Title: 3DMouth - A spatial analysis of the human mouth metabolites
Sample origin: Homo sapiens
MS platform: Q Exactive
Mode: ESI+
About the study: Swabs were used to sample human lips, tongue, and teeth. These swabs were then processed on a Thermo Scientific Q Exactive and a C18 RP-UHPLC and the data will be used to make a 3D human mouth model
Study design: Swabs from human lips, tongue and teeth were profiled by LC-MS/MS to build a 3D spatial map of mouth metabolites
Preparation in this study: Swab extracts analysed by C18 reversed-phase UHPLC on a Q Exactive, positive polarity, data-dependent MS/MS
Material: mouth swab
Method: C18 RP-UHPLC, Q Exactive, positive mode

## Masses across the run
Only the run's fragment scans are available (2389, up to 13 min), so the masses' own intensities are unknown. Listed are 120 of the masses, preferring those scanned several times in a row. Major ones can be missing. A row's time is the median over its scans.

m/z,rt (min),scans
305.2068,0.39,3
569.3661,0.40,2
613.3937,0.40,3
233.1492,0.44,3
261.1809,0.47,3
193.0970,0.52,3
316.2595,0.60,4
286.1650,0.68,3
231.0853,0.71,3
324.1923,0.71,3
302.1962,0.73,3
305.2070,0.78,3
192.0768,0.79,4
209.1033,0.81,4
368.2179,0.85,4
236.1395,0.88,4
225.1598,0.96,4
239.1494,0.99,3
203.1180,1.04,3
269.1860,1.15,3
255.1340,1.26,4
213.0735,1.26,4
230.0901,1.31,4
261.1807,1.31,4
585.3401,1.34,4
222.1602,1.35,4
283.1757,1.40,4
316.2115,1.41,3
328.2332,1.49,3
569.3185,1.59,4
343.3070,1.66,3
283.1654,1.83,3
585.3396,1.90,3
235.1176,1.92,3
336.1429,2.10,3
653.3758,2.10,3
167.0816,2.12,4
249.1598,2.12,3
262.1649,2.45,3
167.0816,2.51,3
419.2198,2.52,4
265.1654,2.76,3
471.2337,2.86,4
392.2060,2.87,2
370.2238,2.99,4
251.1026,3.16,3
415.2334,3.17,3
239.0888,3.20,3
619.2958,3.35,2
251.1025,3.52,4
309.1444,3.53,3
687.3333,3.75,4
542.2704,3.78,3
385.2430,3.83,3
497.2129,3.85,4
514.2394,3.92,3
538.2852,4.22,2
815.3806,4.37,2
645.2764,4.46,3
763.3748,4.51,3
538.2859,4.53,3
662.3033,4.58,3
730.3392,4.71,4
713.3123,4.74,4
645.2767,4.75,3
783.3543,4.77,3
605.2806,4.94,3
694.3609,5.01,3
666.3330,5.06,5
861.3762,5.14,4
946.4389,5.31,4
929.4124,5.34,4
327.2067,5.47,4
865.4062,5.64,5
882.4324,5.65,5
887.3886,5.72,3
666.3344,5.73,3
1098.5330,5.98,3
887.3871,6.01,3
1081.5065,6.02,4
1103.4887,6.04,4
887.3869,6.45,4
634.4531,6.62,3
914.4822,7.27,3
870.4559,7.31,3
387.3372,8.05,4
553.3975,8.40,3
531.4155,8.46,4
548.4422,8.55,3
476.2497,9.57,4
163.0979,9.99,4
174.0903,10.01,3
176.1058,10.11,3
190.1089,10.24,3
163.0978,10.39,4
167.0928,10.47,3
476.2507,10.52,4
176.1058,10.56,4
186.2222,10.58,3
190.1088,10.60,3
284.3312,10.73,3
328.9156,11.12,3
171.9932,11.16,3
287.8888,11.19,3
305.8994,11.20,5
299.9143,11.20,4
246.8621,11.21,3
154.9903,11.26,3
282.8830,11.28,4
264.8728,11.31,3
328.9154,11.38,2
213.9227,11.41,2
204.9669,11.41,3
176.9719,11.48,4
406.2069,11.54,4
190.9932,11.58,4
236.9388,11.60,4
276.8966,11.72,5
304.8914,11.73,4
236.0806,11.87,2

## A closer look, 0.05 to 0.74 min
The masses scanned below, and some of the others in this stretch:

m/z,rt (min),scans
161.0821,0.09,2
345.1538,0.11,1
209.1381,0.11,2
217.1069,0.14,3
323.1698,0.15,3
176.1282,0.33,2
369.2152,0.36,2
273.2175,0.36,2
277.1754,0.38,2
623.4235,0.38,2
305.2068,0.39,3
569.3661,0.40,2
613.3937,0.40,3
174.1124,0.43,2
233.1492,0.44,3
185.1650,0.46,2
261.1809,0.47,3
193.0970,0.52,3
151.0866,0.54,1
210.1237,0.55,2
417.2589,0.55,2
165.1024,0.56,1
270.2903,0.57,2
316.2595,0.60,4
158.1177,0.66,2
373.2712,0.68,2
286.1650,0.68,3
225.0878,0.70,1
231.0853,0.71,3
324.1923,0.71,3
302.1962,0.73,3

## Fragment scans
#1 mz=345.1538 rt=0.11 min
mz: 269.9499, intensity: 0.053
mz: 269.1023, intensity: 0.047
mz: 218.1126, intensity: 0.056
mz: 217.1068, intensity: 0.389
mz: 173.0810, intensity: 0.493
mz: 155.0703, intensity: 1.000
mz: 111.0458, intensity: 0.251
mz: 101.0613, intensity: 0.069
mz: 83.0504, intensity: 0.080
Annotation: Composition C16H25O8+; not identified further.
Peak assignments:
m/z 83.0504 C5H7O+
m/z 101.0613 C5H9O2+
m/z 111.0458 C6H7O2+
m/z 217.1068 C10H17O5+
m/z 269.1023 C13H17O6+ loss of C3H8O2

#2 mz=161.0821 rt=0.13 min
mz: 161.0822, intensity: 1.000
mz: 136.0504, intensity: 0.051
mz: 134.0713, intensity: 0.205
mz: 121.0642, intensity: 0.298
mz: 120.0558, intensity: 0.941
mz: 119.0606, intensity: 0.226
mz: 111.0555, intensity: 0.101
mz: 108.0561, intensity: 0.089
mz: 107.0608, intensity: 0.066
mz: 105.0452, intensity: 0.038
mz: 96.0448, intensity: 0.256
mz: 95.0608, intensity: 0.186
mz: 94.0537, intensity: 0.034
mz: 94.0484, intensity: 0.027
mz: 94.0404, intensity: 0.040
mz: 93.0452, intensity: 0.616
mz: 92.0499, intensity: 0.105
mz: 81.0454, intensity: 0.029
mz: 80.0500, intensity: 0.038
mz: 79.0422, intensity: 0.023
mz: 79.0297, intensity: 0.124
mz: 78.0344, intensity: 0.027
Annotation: Composition C8H9N4+; not identified further.
Peak assignments:
m/z 79.0297 C4H3N2+ loss of C4H6N2
m/z 80.0500 C5H6N+ loss of C3H3N3
m/z 92.0499 C6H6N+ loss of C2H3N3
m/z 93.0452 C5H5N2+ loss of C3H4N2
m/z 94.0404 C4H4N3+ loss of C4H5N
m/z 95.0608 C5H7N2+ loss of C3H2N2
m/z 105.0452 C6H5N2+ loss of C2H4N2
m/z 107.0608 C6H7N2+ loss of C2H2N2
m/z 108.0561 C5H6N3+ loss of C3H3N
m/z 119.0606 C7H7N2+ loss of CH2N2
m/z 120.0558 C6H6N3+ loss of C2H3N
m/z 134.0713 C7H8N3+ loss of HCN
m/z 161.0822 C8H9N4+ precursor

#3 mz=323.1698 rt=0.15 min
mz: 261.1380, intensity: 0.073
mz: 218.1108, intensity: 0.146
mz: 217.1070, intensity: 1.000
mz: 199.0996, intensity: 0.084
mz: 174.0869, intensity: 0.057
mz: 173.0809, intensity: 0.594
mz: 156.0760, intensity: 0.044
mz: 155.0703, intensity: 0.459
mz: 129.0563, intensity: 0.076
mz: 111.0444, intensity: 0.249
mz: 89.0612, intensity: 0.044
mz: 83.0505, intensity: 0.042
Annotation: Composition C14H27O8+; not identified further. Class: Fatty Acyls.
Peak assignments:
m/z 83.0505 C5H7O+
m/z 89.0612 C4H9O2+
m/z 111.0444 C6H7O2+
m/z 129.0563 C6H9O3+
m/z 217.1070 C10H17O5+

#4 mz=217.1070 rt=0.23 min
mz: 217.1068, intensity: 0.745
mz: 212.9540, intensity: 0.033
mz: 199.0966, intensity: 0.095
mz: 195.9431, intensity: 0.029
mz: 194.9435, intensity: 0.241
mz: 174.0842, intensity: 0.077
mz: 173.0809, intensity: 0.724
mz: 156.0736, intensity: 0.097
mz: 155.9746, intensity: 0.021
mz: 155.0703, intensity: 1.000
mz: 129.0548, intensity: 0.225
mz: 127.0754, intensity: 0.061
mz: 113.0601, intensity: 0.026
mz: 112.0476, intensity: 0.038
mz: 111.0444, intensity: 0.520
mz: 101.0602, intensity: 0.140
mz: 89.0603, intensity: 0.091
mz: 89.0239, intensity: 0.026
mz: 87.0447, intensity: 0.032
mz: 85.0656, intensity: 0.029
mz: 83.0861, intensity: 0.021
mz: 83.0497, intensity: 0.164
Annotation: Composition C10H17O5+; not identified further.
Peak assignments:
m/z 83.0497 C5H7O+
m/z 89.0603 C4H9O2+
m/z 101.0602 C5H9O2+
m/z 111.0444 C6H7O2+
m/z 127.0754 C7H11O2+ loss of C3H6O3
m/z 129.0548 C6H9O3+ loss of C4H8O2
m/z 199.0966 C10H15O4+ loss of H2O
m/z 217.1068 C10H17O5+ precursor

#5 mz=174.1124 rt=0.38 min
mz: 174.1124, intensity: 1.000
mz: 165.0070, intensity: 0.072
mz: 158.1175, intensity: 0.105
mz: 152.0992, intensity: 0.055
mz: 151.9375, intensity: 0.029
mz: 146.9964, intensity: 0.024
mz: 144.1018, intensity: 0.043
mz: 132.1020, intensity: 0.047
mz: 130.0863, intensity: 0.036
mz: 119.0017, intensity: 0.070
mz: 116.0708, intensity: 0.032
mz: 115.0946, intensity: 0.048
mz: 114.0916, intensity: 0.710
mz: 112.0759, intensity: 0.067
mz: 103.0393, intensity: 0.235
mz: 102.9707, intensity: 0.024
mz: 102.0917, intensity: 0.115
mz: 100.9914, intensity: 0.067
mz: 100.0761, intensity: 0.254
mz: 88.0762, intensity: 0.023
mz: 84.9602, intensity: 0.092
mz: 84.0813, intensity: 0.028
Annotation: Ion C8H16NO3+, likely [M+H]+ of C8H15NO3; structure open.
Peak assignments:
m/z 100.0761 C5H10NO+ loss of C3H6O2
m/z 102.0917 C5H12NO+ loss of C3H4O2
m/z 103.0393 C4H7O3+ loss of C4H9N
m/z 112.0759 C6H10NO+ loss of C2H6O2
m/z 114.0916 C6H12NO+ loss of C2H4O2
m/z 116.0708 C5H10NO2+ loss of C3H6O
m/z 130.0863 C6H12NO2+ loss of C2H4O
m/z 132.1020 C6H14NO2+ loss of C2H2O
m/z 144.1018 C7H14NO2+ loss of CH2O
m/z 174.1124 C8H16NO3+ precursor

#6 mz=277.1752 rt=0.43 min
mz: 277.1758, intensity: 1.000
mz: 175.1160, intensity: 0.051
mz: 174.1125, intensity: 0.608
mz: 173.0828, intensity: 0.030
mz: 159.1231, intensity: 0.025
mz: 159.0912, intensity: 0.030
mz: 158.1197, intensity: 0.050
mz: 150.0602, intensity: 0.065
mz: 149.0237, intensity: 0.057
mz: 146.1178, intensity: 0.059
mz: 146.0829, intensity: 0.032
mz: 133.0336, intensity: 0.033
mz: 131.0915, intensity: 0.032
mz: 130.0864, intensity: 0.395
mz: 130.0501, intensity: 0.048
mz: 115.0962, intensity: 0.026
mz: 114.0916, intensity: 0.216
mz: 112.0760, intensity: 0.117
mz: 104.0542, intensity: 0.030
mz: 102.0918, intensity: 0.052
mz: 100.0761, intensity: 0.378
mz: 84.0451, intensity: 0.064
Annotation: Ion C12H25N2O5+, likely [M+H]+ of C12H24N2O5; structure open. Class: Oxazinanes.
Peak assignments:
m/z 84.0451 C4H6NO+
m/z 100.0761 C5H10NO+
m/z 102.0918 C5H12NO+
m/z 112.0760 C6H10NO+
m/z 114.0916 C6H12NO+
m/z 130.0501 C5H8NO3+
m/z 130.0864 C6H12NO2+
m/z 146.0829 C6H12NO3+
m/z 146.1178 C7H16NO2+
m/z 149.0237 C8H5O3+
m/z 158.1197 C8H16NO2+
m/z 159.0912 C10H11N2+
m/z 174.1125 C8H16NO3+
m/z 277.1758 C12H25N2O5+ precursor
Candidates for C12H24N2O5 [M+H]+, with the chance of each:
[O-][N+]1(CCOCC[N+]2([O-])CCOCC2)CCOCC1 (in silico): 0.15
4-[2-(2-morpholin-4-yloxyethoxy)ethoxy]morpholine, C(CON1CCOCC1)OCCON1CCOCC1: 0.04
none of these: 0.81

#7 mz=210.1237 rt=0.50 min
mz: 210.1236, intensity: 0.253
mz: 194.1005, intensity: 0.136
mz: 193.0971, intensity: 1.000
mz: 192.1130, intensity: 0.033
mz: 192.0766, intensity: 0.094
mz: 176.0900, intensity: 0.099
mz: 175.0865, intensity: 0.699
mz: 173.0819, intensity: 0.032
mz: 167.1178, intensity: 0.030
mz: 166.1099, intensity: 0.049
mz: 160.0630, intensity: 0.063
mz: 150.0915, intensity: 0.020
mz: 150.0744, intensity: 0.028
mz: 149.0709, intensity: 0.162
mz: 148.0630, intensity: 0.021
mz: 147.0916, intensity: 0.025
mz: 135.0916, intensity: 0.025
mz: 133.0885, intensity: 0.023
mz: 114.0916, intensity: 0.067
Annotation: Ion C10H16N3O2+, likely [M+H]+ of C10H15N3O2; structure open. Class: Benzene and substituted derivatives.
Peak assignments:
m/z 114.0916 C6H12NO+ loss of C4H4N2O
m/z 149.0709 C8H9N2O+ loss of C2H7NO
m/z 175.0865 C10H11N2O+ loss of H2O + NH3
m/z 193.0971 C10H13N2O2+ loss of NH3
m/z 210.1236 C10H16N3O2+ precursor

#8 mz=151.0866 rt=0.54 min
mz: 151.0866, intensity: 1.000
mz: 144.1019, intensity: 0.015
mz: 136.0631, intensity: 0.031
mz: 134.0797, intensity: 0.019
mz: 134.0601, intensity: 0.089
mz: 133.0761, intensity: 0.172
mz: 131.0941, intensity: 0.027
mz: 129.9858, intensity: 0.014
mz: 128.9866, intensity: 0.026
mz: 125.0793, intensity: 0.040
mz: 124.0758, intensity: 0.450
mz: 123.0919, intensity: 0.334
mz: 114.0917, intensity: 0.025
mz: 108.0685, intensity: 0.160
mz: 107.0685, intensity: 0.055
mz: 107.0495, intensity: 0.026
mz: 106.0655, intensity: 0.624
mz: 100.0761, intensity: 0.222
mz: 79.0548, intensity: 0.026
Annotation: Ion C8H11N2O+, likely [M+H]+ of C8H10N2O; structure open.
Peak assignments:
m/z 79.0548 C6H7+ loss of C2H4N2O
m/z 106.0655 C7H8N+ loss of CH3NO
m/z 107.0495 C7H7O+ loss of CH4N2
m/z 123.0919 C7H11N2+ loss of CO
m/z 124.0758 C7H10NO+ loss of HCN
m/z 133.0761 C8H9N2+ loss of H2O
m/z 134.0601 C8H8NO+ loss of NH3
m/z 151.0866 C8H11N2O+ precursor

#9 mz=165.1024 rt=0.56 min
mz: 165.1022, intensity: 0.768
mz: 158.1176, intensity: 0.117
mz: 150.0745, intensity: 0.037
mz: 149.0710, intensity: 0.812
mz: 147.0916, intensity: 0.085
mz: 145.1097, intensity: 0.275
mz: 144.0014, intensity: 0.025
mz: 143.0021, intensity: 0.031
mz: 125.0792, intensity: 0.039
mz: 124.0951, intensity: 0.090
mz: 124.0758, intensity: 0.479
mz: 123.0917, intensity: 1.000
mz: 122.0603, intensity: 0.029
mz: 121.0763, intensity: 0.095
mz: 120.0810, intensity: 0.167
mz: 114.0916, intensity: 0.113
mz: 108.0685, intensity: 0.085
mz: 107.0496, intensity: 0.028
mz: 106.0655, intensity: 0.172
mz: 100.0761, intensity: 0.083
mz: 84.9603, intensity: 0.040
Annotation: Composition C9H13N2O+; not identified further.
Peak assignments:
m/z 100.0761 C5H10NO+ loss of C4H3N
m/z 106.0655 C7H8N+ loss of C2H5NO
m/z 120.0810 C8H10N+ loss of CH3NO
m/z 121.0763 C7H9N2+ loss of C2H4O
m/z 123.0917 C7H11N2+ loss of C2H2O
m/z 124.0758 C7H10NO+ loss of C2H3N
m/z 147.0916 C9H11N2+ loss of H2O
m/z 149.0710 C8H9N2O+ loss of CH4
m/z 165.1022 C9H13N2O+ precursor

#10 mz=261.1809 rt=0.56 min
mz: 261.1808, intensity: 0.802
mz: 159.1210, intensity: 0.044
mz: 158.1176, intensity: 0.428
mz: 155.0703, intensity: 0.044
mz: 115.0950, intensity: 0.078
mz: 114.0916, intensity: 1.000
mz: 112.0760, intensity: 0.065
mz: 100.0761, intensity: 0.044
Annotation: Ion C12H25N2O4+, likely [M+H]+ of C12H24N2O4; structure open.
Peak assignments:
m/z 100.0761 C5H10NO+
m/z 112.0760 C6H10NO+
m/z 114.0916 C6H12NO+
m/z 158.1176 C8H16NO2+
m/z 261.1808 C12H25N2O4+ precursor
Candidates for C12H24N2O4 [M+H]+, with the chance of each:
[O-][N+]1(CCOCCN2CCOCC2)CCOCC1 (in silico): 0.12
none of these: 0.88

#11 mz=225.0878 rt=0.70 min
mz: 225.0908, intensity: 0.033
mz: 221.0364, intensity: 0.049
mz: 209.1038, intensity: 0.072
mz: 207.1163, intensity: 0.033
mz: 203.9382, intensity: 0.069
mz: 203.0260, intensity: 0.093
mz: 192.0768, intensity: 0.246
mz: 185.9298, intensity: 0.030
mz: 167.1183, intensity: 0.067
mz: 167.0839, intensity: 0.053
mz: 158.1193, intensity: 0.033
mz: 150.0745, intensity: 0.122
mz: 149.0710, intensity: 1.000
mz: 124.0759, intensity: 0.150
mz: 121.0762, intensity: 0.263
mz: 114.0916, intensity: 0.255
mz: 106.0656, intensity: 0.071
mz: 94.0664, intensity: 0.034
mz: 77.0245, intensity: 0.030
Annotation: Ion C10H13N2O4+, likely [M+H]+ of C10H12N2O4; structure open. Class: Benzene and substituted derivatives.
Peak assignments:
m/z 106.0656 C7H8N+
m/z 121.0762 C7H9N2+
m/z 124.0759 C7H10NO+
m/z 149.0710 C8H9N2O+ loss of C2H4O3
m/z 167.0839 C8H11N2O2+ loss of C2H2O2
m/z 225.0908 C10H13N2O4+ precursor

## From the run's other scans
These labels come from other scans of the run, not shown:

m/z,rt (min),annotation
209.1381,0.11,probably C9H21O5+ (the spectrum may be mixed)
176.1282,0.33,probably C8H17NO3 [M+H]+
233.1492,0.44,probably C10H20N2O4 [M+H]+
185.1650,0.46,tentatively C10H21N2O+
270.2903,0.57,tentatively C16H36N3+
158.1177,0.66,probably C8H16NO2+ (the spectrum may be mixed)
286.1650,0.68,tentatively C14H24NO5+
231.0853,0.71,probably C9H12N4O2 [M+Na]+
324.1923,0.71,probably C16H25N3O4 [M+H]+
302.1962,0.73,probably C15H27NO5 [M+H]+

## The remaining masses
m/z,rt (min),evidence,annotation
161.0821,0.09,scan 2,C8H9N4+
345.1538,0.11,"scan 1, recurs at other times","C16H25O8+ (perhaps background, or a peak's tail)"
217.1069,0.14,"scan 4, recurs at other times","C10H17O5+ (perhaps background, or a peak's tail)"
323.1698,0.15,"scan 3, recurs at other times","C14H27O8+ (perhaps background, or a peak's tail)"
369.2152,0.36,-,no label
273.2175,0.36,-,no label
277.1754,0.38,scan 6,probably C12H24N2O5 [M+H]+
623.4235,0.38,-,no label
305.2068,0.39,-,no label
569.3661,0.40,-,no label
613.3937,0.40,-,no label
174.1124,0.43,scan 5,probably C8H15NO3 [M+H]+
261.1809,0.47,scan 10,probably C12H24N2O4 [M+H]+
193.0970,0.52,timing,probably [M+H-NH3]+ of the molecule that gives 210.1237 (C10H15N3O2)
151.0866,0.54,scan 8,probably C8H10N2O [M+H]+
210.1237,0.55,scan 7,probably C10H15N3O2 [M+H]+
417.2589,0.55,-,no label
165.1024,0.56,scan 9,C9H13N2O+
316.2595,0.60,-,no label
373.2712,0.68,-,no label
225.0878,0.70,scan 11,probably C10H12N2O4 [M+H]+

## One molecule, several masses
- At 0.55 min, 2 masses probably come from one molecule, C10H15N3O2: 210.1237 [M+H]+ and 193.0970 [M+H-NH3]+.